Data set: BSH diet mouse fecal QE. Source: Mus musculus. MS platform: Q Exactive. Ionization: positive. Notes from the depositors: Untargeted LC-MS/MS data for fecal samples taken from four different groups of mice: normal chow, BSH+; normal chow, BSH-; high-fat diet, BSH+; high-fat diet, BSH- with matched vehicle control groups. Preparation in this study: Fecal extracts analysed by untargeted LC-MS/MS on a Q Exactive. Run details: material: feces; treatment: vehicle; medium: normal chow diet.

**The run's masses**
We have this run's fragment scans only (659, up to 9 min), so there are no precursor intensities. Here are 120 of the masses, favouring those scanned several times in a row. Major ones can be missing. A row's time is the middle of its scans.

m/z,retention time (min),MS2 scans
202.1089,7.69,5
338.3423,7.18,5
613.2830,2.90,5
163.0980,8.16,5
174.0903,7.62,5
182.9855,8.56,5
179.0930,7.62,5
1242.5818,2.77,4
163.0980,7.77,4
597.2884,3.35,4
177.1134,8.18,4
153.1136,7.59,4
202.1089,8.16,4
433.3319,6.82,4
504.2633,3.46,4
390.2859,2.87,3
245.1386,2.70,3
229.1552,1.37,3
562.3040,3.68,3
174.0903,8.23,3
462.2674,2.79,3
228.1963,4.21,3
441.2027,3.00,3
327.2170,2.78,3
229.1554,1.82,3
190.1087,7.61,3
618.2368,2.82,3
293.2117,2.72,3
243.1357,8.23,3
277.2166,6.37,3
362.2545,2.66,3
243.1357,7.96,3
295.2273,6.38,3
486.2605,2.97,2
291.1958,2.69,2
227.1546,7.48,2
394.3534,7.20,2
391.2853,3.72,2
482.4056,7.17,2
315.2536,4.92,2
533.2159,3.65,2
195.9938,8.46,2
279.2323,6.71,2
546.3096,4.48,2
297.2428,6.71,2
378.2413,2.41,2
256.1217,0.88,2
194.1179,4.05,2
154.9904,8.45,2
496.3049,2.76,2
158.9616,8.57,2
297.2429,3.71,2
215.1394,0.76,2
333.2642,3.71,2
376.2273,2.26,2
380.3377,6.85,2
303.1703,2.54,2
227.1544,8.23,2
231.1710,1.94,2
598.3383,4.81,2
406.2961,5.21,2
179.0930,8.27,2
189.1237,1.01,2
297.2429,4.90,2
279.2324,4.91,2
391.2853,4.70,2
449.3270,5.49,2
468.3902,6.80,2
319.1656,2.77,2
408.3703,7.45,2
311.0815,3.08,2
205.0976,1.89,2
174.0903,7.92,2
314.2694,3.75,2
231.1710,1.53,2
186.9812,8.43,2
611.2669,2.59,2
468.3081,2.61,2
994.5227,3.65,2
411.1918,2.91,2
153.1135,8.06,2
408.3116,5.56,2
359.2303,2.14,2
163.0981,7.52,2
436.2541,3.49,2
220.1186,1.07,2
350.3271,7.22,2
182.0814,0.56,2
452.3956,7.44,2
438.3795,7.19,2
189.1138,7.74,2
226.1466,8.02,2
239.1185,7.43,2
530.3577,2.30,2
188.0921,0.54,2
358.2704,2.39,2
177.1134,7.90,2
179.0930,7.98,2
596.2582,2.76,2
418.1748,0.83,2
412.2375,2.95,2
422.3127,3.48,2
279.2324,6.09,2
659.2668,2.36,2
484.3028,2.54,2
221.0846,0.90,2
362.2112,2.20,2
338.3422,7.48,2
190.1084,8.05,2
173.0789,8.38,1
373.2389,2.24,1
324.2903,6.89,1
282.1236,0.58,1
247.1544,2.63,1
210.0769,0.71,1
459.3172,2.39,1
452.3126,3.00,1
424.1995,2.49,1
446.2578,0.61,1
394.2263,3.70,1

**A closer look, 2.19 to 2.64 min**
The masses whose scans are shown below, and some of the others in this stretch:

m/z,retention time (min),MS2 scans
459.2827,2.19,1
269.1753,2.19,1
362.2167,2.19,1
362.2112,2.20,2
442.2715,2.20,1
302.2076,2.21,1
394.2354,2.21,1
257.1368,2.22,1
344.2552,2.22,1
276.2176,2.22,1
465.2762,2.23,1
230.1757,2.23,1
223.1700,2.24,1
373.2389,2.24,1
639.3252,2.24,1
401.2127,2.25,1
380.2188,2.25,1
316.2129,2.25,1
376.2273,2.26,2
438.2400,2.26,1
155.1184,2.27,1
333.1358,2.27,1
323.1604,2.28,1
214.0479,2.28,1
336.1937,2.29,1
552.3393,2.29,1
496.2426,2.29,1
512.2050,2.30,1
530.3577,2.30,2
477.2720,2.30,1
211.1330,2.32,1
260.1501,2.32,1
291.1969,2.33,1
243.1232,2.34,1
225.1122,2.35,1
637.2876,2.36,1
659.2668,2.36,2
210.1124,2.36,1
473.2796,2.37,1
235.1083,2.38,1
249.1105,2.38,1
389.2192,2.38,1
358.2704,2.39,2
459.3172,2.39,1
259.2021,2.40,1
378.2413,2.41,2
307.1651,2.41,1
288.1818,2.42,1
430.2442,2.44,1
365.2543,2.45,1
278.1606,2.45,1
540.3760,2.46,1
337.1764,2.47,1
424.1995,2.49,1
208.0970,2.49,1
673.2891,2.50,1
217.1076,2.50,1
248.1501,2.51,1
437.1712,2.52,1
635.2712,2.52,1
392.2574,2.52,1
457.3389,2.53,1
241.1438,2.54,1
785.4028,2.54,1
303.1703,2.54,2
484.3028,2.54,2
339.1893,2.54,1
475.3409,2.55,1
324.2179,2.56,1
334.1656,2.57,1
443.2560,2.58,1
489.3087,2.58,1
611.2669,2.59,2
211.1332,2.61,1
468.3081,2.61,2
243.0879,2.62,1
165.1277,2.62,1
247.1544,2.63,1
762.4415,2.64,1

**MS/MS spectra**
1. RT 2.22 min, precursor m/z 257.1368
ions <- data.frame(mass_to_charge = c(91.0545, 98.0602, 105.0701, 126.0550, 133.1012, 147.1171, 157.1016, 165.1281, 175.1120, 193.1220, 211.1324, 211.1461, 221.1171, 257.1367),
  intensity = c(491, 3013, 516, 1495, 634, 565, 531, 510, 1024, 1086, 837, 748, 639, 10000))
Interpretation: Small ions: 157.1016 C12H13+, 147.1171 C11H15+, 133.1012 C10H13+, 105.0701 C8H9+, 98.0602 C5H8NO+, 91.0545 C7H7+. Formula: undetermined. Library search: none.

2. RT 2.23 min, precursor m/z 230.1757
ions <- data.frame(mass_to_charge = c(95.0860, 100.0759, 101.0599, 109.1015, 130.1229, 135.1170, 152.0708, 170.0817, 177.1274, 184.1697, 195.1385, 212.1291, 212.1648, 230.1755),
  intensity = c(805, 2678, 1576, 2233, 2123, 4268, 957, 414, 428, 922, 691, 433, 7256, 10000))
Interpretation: Best ion formula, uncertain: C12H24NO3+. Another ion of the same compound would help confirm this.
Peaks: 95.0860 = C7H11+ | 100.0759 = C5H10NO+ | 101.0599 = C5H9O2+ | 109.1015 = C8H13+ | 130.1229 = C7H16NO+ | 135.1170 = C10H15+ | 177.1274 = C12H17O+ (2 H2O + NH3 lost) | 184.1697 = C11H22NO+ (CH2O2 lost) | 195.1385 = C12H19O2+ (H2O + NH3 lost) | 212.1648 = C12H22NO2+ (H2O lost) | 230.1755 = C12H24NO3+ precursor

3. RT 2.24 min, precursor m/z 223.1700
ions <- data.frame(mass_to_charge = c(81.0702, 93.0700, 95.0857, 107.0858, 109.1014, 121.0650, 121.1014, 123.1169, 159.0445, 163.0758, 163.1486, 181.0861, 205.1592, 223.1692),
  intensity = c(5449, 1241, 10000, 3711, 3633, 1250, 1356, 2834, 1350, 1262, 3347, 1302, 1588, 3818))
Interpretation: Composition C14H23O2+; not identified further.
Peaks: 81.0702 = C6H9+ | 93.0700 = C7H9+ | 95.0857 = C7H11+ | 107.0858 = C8H11+ | 109.1014 = C8H13+ | 121.0650 = C8H9O+ | 121.1014 = C9H13+ | 123.1169 = C9H15+ | 163.1486 = C12H19+ (C2H4O2 lost) | 205.1592 = C14H21O+ (H2O lost) | 223.1692 = C14H23O2+ precursor

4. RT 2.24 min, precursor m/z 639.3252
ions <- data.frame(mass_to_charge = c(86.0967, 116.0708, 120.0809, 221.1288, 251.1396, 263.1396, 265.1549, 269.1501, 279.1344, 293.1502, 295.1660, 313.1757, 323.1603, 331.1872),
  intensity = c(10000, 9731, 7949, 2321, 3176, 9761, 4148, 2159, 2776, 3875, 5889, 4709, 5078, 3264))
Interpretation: C30H47N4O11+; most likely C30H46N4O11 as [M+H]+. No structure assigned. Likely class: Carboxylic acids and derivatives.
Peaks: 86.0967 = C5H12N+ | 116.0708 = C5H10NO2+ | 120.0809 = C8H10N+ | 221.1288 = C12H17N2O2+ | 251.1396 = C13H19N2O3+ | 263.1396 = C14H19N2O3+ | 265.1549 = C14H21N2O3+ | 269.1501 = C13H21N2O4+ | 279.1344 = C14H19N2O4+ | 293.1502 = C15H21N2O4+ | 295.1660 = C15H23N2O4+ | 313.1757 = C15H25N2O5+ | 323.1603 = C16H23N2O5+ | 331.1872 = C15H27N2O6+
Ranked candidates for C30H46N4O11 [M+H]+: CCC(C)C(NC(=O)C(NCC(=O)C(O)C(O)C(O)CO)C(C)O)C(=O)NC(Cc1ccccc1)C(=O)N1CCCC1C(=O)O (in silico), p=0.22 | something else, p=0.78

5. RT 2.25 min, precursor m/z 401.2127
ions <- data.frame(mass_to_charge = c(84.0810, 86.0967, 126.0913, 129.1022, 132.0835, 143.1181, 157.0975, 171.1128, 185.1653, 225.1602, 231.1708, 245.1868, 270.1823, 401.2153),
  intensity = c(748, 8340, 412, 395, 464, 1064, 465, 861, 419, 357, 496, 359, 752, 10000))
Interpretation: Small ions: 171.1128 C8H15N2O2+, 157.0975 C7H13N2O2+, 143.1181 C7H15N2O+, 86.0967 C5H12N+, 84.0810 C5H10N+. Formula: undetermined. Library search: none.

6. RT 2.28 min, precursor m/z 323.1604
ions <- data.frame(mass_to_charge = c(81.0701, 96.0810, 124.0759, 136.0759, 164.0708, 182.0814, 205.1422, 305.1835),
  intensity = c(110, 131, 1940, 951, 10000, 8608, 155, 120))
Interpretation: Best ion formula, uncertain: C16H23N2O5+.
Peaks: 124.0759 = C7H10NO+ | 136.0759 = C8H10NO+ | 164.0708 = C9H10NO2+ | 182.0814 = C9H12NO3+

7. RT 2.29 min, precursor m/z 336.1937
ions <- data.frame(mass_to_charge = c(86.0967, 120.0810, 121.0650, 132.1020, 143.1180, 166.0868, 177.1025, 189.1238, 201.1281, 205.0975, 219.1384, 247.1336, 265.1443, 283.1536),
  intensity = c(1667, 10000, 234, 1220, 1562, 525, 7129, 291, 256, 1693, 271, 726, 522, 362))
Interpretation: C17H26N3O4+; most likely C17H25N3O4 as [M+H]+. No structure assigned.
Peaks: 86.0967 = C5H12N+ | 120.0810 = C8H10N+ | 132.1020 = C6H14NO2+ | 143.1180 = C7H15N2O+ | 166.0868 = C9H12NO2+ | 177.1025 = C10H13N2O+ | 205.0975 = C11H13N2O2+ | 247.1336 = C15H19O3+ (C2H7N3O lost) | 265.1443 = C15H21O4+ (C2H5N3 lost)
Ranked candidates for C17H25N3O4 [M+H]+: Gly-Phe-Leu, CC(C)CC(NC(=O)C(Cc1ccccc1)NC(=O)CN)C(=O)O, p=0.20 | Gly-Phe-Ile, CCC(C)C(NC(=O)C(Cc1ccccc1)NC(=O)CN)C(=O)O, p=0.06 | Phe-Gly-Leu, CC(C)CC(NC(=O)CNC(=O)C(N)Cc1ccccc1)C(=O)O, p=0.03 | something else, p=0.71

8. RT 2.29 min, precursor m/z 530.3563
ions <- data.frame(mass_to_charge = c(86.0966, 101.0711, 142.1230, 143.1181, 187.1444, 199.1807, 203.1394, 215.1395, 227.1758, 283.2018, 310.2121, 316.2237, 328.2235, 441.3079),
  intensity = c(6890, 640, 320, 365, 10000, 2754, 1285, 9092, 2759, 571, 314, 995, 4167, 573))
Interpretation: C25H48N5O7+; most likely C25H47N5O7 as [M+H]+. No structure assigned. Likely class: Carboxylic acids and derivatives.
Peaks: 86.0966 = C5H12N+ | 101.0711 = C4H9N2O+ | 187.1444 = C9H19N2O2+ | 199.1807 = C11H23N2O+ | 203.1394 = C9H19N2O3+ | 215.1395 = C10H19N2O3+ | 227.1758 = C12H23N2O2+ | 283.2018 = C15H27N2O3+ | 316.2237 = C15H30N3O4+ | 328.2235 = C16H30N3O4+ | 441.3079 = C22H41N4O5+ (C3H7NO2 lost)

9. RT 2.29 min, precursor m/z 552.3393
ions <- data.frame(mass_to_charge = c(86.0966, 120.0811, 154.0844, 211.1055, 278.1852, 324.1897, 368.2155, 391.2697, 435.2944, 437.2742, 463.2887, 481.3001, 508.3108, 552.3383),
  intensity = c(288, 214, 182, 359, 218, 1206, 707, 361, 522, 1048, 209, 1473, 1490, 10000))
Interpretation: Appears at about the same time as scan 8, and together they fit one molecule, C25H47N5O7, as [M+H]+ there and [M+Na]+ here. The ion is then C25H47N5NaO7+.
Peaks: 86.0966 = C5H12N+ | 120.0811 = C8H10N+ | 154.0844 = C6H13NNaO2+ | 211.1055 = C8H16N2NaO3+ | 278.1852 = C13H25N3NaO2+ | 324.1897 = C14H27N3NaO4+ | 435.2944 = C21H40N4NaO4+ | 437.2742 = C20H38N4NaO5+ | 463.2887 = C22H40N4NaO5+ (C3H7NO2 lost) | 481.3001 = C22H42N4NaO6+ (C3H5NO lost) | 508.3108 = C23H43N5NaO6+ (C2H4O lost) | 552.3383 = C25H47N5NaO7+ precursor

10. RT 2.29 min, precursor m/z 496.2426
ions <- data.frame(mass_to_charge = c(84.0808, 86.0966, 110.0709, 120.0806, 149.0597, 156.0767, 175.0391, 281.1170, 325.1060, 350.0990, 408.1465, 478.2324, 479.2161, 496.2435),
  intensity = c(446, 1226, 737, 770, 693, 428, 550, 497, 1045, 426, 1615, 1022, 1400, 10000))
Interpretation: Best ion formula, uncertain: C27H34N3O6+.
Peaks: 84.0808 = C5H10N+ | 86.0966 = C5H12N+ | 110.0709 = C5H8N3+ | 120.0806 = C8H10N+ | 149.0597 = C9H9O2+ | 156.0767 = C6H10N3O2+ | 175.0391 = C10H7O3+ | 281.1170 = C18H17O3+ | 325.1060 = C17H15N3O4+• | 496.2435 = C27H34N3O6+ precursor

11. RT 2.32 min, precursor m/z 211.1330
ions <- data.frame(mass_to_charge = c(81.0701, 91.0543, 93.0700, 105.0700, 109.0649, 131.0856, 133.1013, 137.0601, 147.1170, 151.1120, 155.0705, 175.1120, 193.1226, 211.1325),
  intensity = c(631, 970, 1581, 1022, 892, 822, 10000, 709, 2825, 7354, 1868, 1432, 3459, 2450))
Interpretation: C12H18O3, seen as [M+H]+. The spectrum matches Jasmonic acid, CCC=CCC1C(=O)CCC1CC(=O)O (MSI level 2). Belongs to Fatty Acyls.
Peaks: 81.0701 = C6H9+ | 91.0543 = C7H7+ | 93.0700 = C7H9+ | 105.0700 = C8H9+ | 109.0649 = C7H9O+ | 131.0856 = C10H11+ | 133.1013 = C10H13+ (C2H6O3 lost) | 137.0601 = C8H9O2+ (C4H10O lost) | 147.1170 = C11H15+ (CH2O2 + H2O lost) | 151.1120 = C10H15O+ (*C1CCC(=O)C1CC=CCC) | 155.0705 = C8H11O3+ (*CC1C(=O)CCC1CC(=O)O) | 175.1120 = C12H15O+ (2 H2O lost) | 193.1226 = C12H17O2+ (H2O lost) | 211.1325 = C12H19O3+ precursor

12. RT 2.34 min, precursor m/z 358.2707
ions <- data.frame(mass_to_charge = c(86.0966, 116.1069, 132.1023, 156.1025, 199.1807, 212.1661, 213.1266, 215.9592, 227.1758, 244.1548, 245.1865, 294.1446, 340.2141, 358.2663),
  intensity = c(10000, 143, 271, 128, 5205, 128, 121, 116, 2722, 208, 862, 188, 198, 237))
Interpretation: C18H36N3O4+; most likely C18H35N3O4 as [M+H]+. No structure assigned.
Peaks: 86.0966 = C5H12N+ | 199.1807 = C11H23N2O+ | 227.1758 = C12H23N2O2+ | 245.1865 = C12H25N2O3+
Ranked candidates for C18H35N3O4 [M+H]+: Leu-leu-leu, CC(C)CC(N)C(=O)NC(CC(C)C)C(=O)NC(CC(C)C)C(=O)O, p=0.15 | Ile-Ile-Ile, CCC(C)C(N)C(=O)NC(C(=O)NC(C(=O)O)C(C)CC)C(C)CC, p=0.04 | something else, p=0.81

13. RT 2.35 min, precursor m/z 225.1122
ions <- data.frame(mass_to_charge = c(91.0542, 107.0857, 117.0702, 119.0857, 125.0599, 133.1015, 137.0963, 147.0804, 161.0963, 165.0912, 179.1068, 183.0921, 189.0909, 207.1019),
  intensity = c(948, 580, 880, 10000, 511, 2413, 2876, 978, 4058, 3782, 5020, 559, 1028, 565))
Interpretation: Composition C12H17O4+; not identified further.
Peaks: 91.0542 = C7H7+ | 107.0857 = C8H11+ | 117.0702 = C9H9+ | 119.0857 = C9H11+ | 125.0599 = C7H9O2+ | 133.1015 = C10H13+ (C2H4O4 lost) | 137.0963 = C9H13O+ (C3H4O3 lost) | 147.0804 = C10H11O+ (C2H6O3 lost) | 161.0963 = C11H13O+ (CH2O2 + H2O lost) | 165.0912 = C10H13O2+ (C2H4O2 lost) | 179.1068 = C11H15O2+ (CH2O2 lost) | 189.0909 = C12H13O2+ (2 H2O lost) | 207.1019 = C12H15O3+ (H2O lost)

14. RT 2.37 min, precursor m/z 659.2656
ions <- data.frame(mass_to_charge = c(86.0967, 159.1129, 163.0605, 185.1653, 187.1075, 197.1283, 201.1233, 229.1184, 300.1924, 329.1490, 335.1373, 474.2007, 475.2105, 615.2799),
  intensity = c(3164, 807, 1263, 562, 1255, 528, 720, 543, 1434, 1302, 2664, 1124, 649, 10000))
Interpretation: Small ions: 163.0605 C6H11O5+, 159.1129 C7H15N2O2+, 86.0967 C5H12N+. Formula: undetermined. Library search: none.

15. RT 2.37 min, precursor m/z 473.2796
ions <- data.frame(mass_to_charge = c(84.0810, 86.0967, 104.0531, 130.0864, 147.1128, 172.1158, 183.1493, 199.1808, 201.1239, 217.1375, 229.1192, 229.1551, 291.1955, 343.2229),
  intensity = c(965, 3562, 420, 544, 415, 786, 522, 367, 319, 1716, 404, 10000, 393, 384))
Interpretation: Small ions: 130.0864 C6H12NO2+, 86.0967 C5H12N+, 84.0810 C5H10N+. Ranked ion formulas (unconfirmed): C22H41N4O5S+ 0.18. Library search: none.

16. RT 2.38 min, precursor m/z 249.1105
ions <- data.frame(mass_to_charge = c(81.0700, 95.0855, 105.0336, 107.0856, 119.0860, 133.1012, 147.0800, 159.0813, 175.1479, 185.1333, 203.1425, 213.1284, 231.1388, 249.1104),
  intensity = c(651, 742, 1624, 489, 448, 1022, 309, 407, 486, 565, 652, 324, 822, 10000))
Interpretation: Composition C12H18NaO4+; not identified further. Another ion of the same compound would help confirm this.
Peaks: 81.0700 = C6H9+ | 95.0855 = C7H11+ | 105.0336 = C7H5O+ | 107.0856 = C8H11+ | 119.0860 = C9H11+ | 133.1012 = C10H13+ | 147.0800 = C10H11O+ | 159.0813 = C11H11O+ | 249.1104 = C12H18NaO4+ precursor

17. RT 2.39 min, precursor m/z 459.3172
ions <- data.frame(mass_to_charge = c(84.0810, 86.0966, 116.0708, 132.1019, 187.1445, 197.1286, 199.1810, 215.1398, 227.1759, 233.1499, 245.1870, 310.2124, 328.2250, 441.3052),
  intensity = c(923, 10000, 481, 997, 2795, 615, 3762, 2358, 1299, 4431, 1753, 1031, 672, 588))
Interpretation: C22H43N4O6+; most likely C22H42N4O6 as [M+H]+. No structure assigned. Likely class: Polypeptides.
Peaks: 84.0810 = C5H10N+ | 86.0966 = C5H12N+ | 116.0708 = C5H10NO2+ | 132.1019 = C6H14NO2+ | 187.1445 = C9H19N2O2+ | 197.1286 = C10H17N2O2+ | 199.1810 = C11H23N2O+ | 215.1398 = C10H19N2O3+ | 227.1759 = C12H23N2O2+ | 233.1499 = C10H21N2O4+ | 245.1870 = C12H25N2O3+ | 310.2124 = C16H28N3O3+

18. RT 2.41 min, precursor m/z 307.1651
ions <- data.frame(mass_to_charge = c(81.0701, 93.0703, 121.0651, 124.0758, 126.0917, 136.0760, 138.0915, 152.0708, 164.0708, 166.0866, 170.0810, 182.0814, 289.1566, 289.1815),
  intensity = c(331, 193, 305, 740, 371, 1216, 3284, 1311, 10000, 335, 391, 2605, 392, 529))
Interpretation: Best ion formula, uncertain: C16H23N2O4+.
Peaks: 124.0758 = C7H10NO+ | 136.0760 = C8H10NO+ | 138.0915 = C8H12NO+ | 152.0708 = C8H10NO2+ | 164.0708 = C9H10NO2+ | 182.0814 = C9H12NO3+

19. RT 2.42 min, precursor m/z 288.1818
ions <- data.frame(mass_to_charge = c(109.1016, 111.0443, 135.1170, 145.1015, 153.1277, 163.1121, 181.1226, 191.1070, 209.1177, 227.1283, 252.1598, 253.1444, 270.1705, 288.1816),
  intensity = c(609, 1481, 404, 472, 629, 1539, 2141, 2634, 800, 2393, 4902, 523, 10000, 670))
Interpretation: C14H26NO5+; most likely C14H25NO5 as [M+H]+. No structure assigned.
Peaks: 109.1016 = C8H13+ | 111.0443 = C6H7O2+ | 135.1170 = C10H15+ | 145.1015 = C11H13+ | 153.1277 = C10H17O+ | 163.1121 = C11H15O+ | 181.1226 = C11H17O2+ | 191.1070 = C12H15O2+ | 209.1177 = C12H17O3+ | 227.1283 = C12H19O4+ (C2H7NO lost) | 252.1598 = C14H22NO3+ (2 H2O lost) | 253.1444 = C14H21O4+ (H2O + NH3 lost) | 270.1705 = C14H24NO4+ (H2O lost) | 288.1816 = C14H26NO5+ precursor
Ranked candidates for C14H25NO5 [M+H]+: O=C(O)CCCCCCCC(=O)CCC(=O)NCCO, p=0.16 | something else, p=0.84

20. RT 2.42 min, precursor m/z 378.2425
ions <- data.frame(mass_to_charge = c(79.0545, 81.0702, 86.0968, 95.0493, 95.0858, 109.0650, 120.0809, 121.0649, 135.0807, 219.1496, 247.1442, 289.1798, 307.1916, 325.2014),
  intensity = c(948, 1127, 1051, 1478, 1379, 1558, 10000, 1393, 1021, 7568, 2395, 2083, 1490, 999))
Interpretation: Small ions: 135.0807 C9H11O+, 121.0649 C8H9O+, 120.0809 C8H10N+, 109.0650 C7H9O+, 95.0858 C7H11+, 95.0493 C6H7O+, 86.0968 C5H12N+, 81.0702 C6H9+, 79.0545 C6H7+. Formula: undetermined. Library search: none.

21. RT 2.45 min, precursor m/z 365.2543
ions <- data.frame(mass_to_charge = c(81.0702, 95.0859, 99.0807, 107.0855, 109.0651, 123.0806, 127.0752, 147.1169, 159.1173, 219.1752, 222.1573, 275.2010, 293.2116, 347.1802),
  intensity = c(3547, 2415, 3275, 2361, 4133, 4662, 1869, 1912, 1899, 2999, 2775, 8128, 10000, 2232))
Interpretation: C18H37O7+; most likely C18H36O7 as [M+H]+. No structure assigned.
Peaks: 81.0702 = C6H9+ | 95.0859 = C7H11+ | 99.0807 = C6H11O+ | 107.0855 = C8H11+ | 109.0651 = C7H9O+ | 123.0806 = C8H11O+ | 127.0752 = C7H11O2+ | 147.1169 = C11H15+ | 159.1173 = C12H15+ | 219.1752 = C15H23O+ | 275.2010 = C18H27O2+ | 293.2116 = C18H29O3+

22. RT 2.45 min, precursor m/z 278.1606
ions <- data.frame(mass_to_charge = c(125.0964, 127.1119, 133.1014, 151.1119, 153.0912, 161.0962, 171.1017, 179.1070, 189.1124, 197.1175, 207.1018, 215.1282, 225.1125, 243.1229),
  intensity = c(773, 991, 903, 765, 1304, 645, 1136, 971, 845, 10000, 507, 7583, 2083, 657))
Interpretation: C12H24NO6+; most likely C12H20O6 as [M+NH4]+. No structure assigned.
Peaks: 125.0964 = C8H13O+ | 127.1119 = C8H15O+ | 133.1014 = C10H13+ | 151.1119 = C10H15O+ | 153.0912 = C9H13O2+ | 161.0962 = C11H13O+ | 171.1017 = C9H15O3+ | 179.1070 = C11H15O2+ | 189.1124 = C9H17O4+ (C3H7NO2 lost) | 197.1175 = C11H17O3+ | 207.1018 = C12H15O3+ | 215.1282 = C11H19O4+ (CH5NO2 lost) | 225.1125 = C12H17O4+ (2 H2O + NH3 lost) | 243.1229 = C12H19O5+ (H2O + NH3 lost)
Ranked candidates for C12H20O6 [M+NH4]+: O=C(O)CCCCCCCC(=O)CC(O)C(=O)O (in silico), p=0.14 | 8-[(2S,4S)-2,4-dihydroxy-3-oxooxolan-2-yl]octanoic acid, O=C(O)CCCCCCCC1(O)OCC(O)C1=O, p=0.09 | something else, p=0.77

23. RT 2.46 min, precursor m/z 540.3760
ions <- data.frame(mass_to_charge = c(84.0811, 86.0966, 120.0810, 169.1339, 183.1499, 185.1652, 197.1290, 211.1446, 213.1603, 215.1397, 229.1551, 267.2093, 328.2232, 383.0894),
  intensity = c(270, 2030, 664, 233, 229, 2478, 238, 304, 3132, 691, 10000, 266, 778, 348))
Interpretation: C27H50N5O6+; most likely C27H49N5O6 as [M+H]+. No structure assigned.
Peaks: 86.0966 = C5H12N+ | 120.0810 = C8H10N+ | 185.1652 = C10H21N2O+ | 213.1603 = C11H21N2O2+ | 215.1397 = C10H19N2O3+ | 229.1551 = C11H21N2O3+ | 328.2232 = C16H30N3O4+

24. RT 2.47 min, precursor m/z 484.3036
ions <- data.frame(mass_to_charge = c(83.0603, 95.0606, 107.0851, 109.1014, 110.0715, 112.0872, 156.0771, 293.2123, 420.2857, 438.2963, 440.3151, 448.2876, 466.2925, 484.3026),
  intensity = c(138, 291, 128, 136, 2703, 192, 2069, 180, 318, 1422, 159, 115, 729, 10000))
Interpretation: Best ion formula, uncertain: C24H42N3O7+. A better scan would help confirm this.
Peaks: 83.0603 = C4H7N2+ | 95.0606 = C5H7N2+ | 107.0851 = C8H11+ | 109.1014 = C8H13+ | 110.0715 = C5H8N3+ | 112.0872 = C5H10N3+ | 156.0771 = C6H10N3O2+ | 293.2123 = C18H29O3+ | 420.2857 = C23H38N3O4+ (CH2O2 + H2O lost) | 438.2963 = C23H40N3O5+ (CH2O2 lost) | 466.2925 = C24H40N3O6+ (H2O lost) | 484.3026 = C24H42N3O7+ precursor

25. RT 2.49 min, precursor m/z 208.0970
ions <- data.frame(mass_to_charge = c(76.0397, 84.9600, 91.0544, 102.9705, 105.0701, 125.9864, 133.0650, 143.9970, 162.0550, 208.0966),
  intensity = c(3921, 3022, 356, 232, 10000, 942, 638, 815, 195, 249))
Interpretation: Level 2: Phenylpropionylglycine | C11H13NO3 | [M+H]+ | C(=O)(CCc1ccccc1)NCC(=O)O. Compound class: Organic acids and derivatives / Carboxylic acids and derivatives.
Peaks: 76.0397 = C2H6NO2+ | 91.0544 = C7H7+ benzyl/tropylium | 105.0701 = C8H9+ (*CCc1ccccc1) | 133.0650 = C9H9O+ (*C(=O)CCc1ccccc1) | 208.0966 = C11H14NO3+ precursor

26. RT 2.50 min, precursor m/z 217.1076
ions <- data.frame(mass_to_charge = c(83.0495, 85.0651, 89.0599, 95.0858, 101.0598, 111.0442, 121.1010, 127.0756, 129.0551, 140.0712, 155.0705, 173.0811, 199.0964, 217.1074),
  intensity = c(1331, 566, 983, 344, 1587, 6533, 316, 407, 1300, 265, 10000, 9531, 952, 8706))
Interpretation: Composition C10H17O5+; not identified further.
Peaks: 83.0495 = C5H7O+ | 85.0651 = C5H9O+ | 89.0599 = C4H9O2+ | 101.0598 = C5H9O2+ | 111.0442 = C6H7O2+ | 127.0756 = C7H11O2+ (C3H6O3 lost) | 129.0551 = C6H9O3+ (C4H8O2 lost) | 155.0705 = C8H11O3+ (C2H6O2 lost) | 173.0811 = C8H13O4+ (C2H4O lost) | 199.0964 = C10H15O4+ (H2O lost) | 217.1074 = C10H17O5+ precursor

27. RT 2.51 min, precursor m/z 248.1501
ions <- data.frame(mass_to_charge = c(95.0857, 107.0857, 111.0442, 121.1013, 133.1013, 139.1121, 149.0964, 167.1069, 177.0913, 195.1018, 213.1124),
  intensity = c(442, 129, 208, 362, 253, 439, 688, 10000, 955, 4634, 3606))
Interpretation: C11H22NO5+; most likely C11H18O5 as [M+NH4]+. No structure assigned.
Peaks: 95.0857 = C7H11+ | 139.1121 = C9H15O+ | 149.0964 = C10H13O+ | 167.1069 = C10H15O2+ | 177.0913 = C11H13O2+ | 195.1018 = C11H15O3+ (2 H2O + NH3 lost) | 213.1124 = C11H17O4+ (H2O + NH3 lost)
Ranked candidates for C11H18O5 [M+NH4]+: 4-oxoundecanedioic acid, O=C(O)CCCCCCC(=O)CCC(=O)O (in silico), p=0.13 | 6-oxoundecanedioic acid, O=C(O)CCCCC(=O)CCCCC(=O)O, p=0.04 | 5-oxoundecanedioic acid, O=C(O)CCCCCC(=O)CCCC(=O)O, p=0.03 | something else, p=0.80

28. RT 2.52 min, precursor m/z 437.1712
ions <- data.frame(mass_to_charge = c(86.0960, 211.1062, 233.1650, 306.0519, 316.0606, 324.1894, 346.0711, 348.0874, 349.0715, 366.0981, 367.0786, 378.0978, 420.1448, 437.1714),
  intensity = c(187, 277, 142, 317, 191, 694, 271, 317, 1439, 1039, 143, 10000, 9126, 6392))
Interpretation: Mass differences fit NH3 to 420.1448, C3H9N to 378.0978. Ranked ion formulas (unconfirmed): C24H25N2O6+ 0.75; C16H29N4O8S+ 0.24. If C24H25N2O6+: assigned ions: 420.1448 C24H22NO6+, 378.0978 C21H16NO6+, 366.0981 C20H16NO6+, 349.0715 C20H13O6+. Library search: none.

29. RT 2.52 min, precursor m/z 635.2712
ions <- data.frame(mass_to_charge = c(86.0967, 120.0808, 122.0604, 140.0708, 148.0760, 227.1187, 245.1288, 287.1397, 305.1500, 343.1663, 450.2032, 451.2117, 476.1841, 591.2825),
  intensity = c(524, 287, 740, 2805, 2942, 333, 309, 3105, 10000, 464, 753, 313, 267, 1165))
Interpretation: Mass differences fit CO2 to 591.2825. Small ions: 140.0708 C7H10NO2+, 122.0604 C7H8NO+, 86.0967 C5H12N+. Ranked ion formulas (unconfirmed): C33H39N4O9+ 0.08. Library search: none.

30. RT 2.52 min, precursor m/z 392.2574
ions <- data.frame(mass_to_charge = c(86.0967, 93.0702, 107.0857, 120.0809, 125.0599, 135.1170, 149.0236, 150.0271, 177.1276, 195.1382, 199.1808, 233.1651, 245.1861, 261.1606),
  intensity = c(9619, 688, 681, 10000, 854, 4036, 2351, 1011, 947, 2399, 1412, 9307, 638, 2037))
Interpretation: C21H34N3O4+; most likely C21H33N3O4 as [M+H]+. No structure assigned.
Peaks: 86.0967 = C5H12N+ | 93.0702 = C7H9+ | 107.0857 = C8H11+ | 120.0809 = C8H10N+ | 125.0599 = C7H9O2+ | 135.1170 = C10H15+ | 149.0236 = C8H5O3+ | 177.1276 = C12H17O+ | 195.1382 = C12H19O2+ | 199.1808 = C11H23N2O+ | 233.1651 = C14H21N2O+ | 245.1861 = C12H25N2O3+ | 261.1606 = C15H21N2O2+

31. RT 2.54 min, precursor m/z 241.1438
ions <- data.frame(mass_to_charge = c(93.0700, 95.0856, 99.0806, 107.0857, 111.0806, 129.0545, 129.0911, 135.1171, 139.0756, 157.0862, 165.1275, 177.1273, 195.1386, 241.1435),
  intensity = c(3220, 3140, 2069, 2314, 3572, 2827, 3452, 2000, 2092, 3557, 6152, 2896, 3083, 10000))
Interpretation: C13H21O4+; most likely C13H20O4 as [M+H]+. No structure assigned.
Peaks: 93.0700 = C7H9+ | 95.0856 = C7H11+ | 99.0806 = C6H11O+ | 107.0857 = C8H11+ | 111.0806 = C7H11O+ | 129.0545 = C6H9O3+ | 129.0911 = C7H13O2+ | 135.1171 = C10H15+ | 139.0756 = C8H11O2+ | 157.0862 = C8H13O3+ (C5H8O lost) | 165.1275 = C11H17O+ (C2H4O3 lost) | 177.1273 = C12H17O+ (CH2O2 + H2O lost) | 195.1386 = C12H19O2+ (CH2O2 lost) | 241.1435 = C13H21O4+ precursor

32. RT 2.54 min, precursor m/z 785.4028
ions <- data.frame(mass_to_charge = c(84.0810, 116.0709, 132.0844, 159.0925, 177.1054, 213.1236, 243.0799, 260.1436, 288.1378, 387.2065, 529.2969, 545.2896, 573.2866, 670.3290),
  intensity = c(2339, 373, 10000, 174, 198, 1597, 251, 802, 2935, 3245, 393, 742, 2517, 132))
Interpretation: C38H57N8O8S+; most likely C38H56N8O8S as [M+H]+. No structure assigned.
Peaks: 84.0810 = C5H10N+ | 132.0844 = C6H14NS+
Ranked candidates for C38H56N8O8S [M+H]+: CSCCC(C(=O)NC(CCC(N)=O)C(=O)NC(C(=O)NC(Cc1c[nH]c2ccccc12)C(=O)N1CCCC1C(=O)N1CCCC1C(=O)O)C(C)C)N(C)C (in silico), p=0.10 | something else, p=0.90

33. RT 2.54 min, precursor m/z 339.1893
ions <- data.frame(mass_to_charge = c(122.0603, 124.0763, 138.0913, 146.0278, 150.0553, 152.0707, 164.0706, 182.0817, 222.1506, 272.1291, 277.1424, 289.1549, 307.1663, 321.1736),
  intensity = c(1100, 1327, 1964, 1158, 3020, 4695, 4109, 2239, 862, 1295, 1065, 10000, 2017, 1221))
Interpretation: Small ions: 138.0913 C8H12NO+, 124.0763 C7H10NO+, 122.0603 C7H8NO+. Formula: undetermined. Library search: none.

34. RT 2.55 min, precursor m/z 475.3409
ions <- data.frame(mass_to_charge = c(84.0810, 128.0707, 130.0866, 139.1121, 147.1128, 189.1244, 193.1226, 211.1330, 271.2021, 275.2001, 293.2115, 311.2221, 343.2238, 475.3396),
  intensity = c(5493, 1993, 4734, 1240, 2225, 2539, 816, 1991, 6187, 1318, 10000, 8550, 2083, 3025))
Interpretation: Best ion formula, uncertain: C24H47N2O7+.
Peaks: 84.0810 = C5H10N+ | 128.0707 = C6H10NO2+ | 130.0866 = C6H12NO2+ | 139.1121 = C9H15O+ | 147.1128 = C6H15N2O2+ | 189.1244 = C8H17N2O3+ | 193.1226 = C12H17O2+ | 211.1330 = C12H19O3+ | 271.2021 = C14H27N2O3+ | 311.2221 = C18H31O4+ | 343.2238 = C17H31N2O5+ | 475.3396 = C24H47N2O7+ precursor

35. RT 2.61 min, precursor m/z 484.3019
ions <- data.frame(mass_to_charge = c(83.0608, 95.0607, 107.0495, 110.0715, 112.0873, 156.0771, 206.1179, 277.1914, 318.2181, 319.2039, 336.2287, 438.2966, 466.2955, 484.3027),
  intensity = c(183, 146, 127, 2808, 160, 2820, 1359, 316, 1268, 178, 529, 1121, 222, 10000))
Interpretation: C24H42N3O7+; most likely C24H41N3O7 as [M+H]+. No structure assigned. Likely class: Carboxylic acids and derivatives. A better scan would help confirm this.
Peaks: 83.0608 = C4H7N2+ | 95.0607 = C5H7N2+ | 107.0495 = C7H7O+ | 110.0715 = C5H8N3+ | 112.0873 = C5H10N3+ | 156.0771 = C6H10N3O2+ | 206.1179 = C12H16NO2+ | 277.1914 = C16H25N2O2+ | 318.2181 = C18H28N3O2+ | 336.2287 = C18H30N3O3+ | 438.2966 = C23H40N3O5+ (CH2O2 lost) | 484.3027 = C24H42N3O7+ precursor

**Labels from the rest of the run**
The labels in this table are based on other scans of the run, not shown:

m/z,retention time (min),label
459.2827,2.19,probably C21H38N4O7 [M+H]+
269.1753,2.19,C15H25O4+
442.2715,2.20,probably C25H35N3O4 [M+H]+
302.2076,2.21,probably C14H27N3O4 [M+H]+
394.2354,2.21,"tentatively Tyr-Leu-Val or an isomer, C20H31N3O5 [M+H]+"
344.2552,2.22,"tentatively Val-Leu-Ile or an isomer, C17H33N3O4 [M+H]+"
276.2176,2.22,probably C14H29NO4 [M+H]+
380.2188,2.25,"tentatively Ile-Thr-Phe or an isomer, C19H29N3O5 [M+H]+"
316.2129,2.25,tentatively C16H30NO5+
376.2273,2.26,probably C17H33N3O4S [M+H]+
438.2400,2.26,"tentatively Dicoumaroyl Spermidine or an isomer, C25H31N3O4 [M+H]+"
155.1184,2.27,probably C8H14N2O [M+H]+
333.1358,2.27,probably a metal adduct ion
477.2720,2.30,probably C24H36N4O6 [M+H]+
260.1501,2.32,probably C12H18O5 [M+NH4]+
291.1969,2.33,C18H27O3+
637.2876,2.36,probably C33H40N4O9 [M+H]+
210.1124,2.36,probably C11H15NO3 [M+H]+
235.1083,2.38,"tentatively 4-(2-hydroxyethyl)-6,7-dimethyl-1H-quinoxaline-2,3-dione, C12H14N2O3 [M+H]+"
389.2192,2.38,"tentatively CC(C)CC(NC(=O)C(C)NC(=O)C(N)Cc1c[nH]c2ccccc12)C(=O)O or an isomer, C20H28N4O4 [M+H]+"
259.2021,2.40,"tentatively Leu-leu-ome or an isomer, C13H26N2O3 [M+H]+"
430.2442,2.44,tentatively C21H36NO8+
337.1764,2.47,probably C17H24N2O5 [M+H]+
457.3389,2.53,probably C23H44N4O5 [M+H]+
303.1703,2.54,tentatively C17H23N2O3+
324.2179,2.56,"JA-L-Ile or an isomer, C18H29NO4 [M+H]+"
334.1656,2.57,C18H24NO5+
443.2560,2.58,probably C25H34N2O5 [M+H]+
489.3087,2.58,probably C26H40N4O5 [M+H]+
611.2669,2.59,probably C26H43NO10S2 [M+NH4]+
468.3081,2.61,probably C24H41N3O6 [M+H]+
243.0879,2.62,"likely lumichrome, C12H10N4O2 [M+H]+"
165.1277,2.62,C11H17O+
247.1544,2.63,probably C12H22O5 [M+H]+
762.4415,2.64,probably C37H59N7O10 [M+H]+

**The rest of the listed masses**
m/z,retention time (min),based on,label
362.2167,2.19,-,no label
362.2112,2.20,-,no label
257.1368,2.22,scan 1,no label
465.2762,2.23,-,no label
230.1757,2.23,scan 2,tentatively C12H24NO3+
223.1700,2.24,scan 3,C14H23O2+
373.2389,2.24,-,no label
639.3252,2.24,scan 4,probably C30H46N4O11 [M+H]+
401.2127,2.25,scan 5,no label
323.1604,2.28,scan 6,tentatively C16H23N2O5+
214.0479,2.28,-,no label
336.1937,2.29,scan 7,probably C17H25N3O4 [M+H]+
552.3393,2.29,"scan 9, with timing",probably [M+Na]+ of the molecule that gives 530.3577 (C25H47N5O7)
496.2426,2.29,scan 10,tentatively C27H34N3O6+
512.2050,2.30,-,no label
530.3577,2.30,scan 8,probably C25H47N5O7 [M+H]+
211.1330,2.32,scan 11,"putatively Jasmonic acid, C12H18O3 [M+H]+"
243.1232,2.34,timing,probably [M+H]+ of the molecule that gives 260.1501 (C12H18O5)
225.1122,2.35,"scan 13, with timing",probably [M+H-H2O]+ of the molecule that gives 260.1501 (C12H18O5)
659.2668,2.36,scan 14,no label
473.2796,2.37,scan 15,no label
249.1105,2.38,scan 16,probably C12H18NaO4+
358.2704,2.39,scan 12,probably C18H35N3O4 [M+H]+
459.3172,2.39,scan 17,probably C22H42N4O6 [M+H]+
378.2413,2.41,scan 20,no label
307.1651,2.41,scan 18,tentatively C16H23N2O4+
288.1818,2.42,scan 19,probably C14H25NO5 [M+H]+
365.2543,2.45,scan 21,probably C18H36O7 [M+H]+
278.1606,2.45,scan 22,probably C12H20O6 [M+NH4]+
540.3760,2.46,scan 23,probably C27H49N5O6 [M+H]+
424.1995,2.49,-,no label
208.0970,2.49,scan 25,"putatively Phenylpropionylglycine, C11H13NO3 [M+H]+"
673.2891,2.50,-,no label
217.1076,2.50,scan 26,C10H17O5+
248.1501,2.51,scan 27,probably C11H18O5 [M+NH4]+
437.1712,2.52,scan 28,no label
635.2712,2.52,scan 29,no label
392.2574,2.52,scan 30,probably C21H33N3O4 [M+H]+
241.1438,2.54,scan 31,probably C13H20O4 [M+H]+
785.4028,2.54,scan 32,probably C38H56N8O8S [M+H]+
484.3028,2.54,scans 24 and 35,probably C24H41N3O7 [M+H]+
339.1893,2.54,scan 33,no label
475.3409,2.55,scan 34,tentatively C24H47N2O7+
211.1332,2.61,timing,probably [M+H-2H2O]+ of the molecule that gives 247.1544 (C12H22O5)

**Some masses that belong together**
- At 2.30 min, 2 masses probably come from one molecule, C25H47N5O7: 530.3577 [M+H]+ and 552.3393 [M+Na]+.
- At 2.32 min, 3 masses probably come from one molecule, C12H18O5: 260.1501 [M+NH4]+, 243.1232 [M+H]+ and 225.1122 [M+H-H2O]+.
- At 2.63 min, 2 masses probably come from one molecule, C12H22O5: 247.1544 [M+H]+ and 211.1332 [M+H-2H2O]+.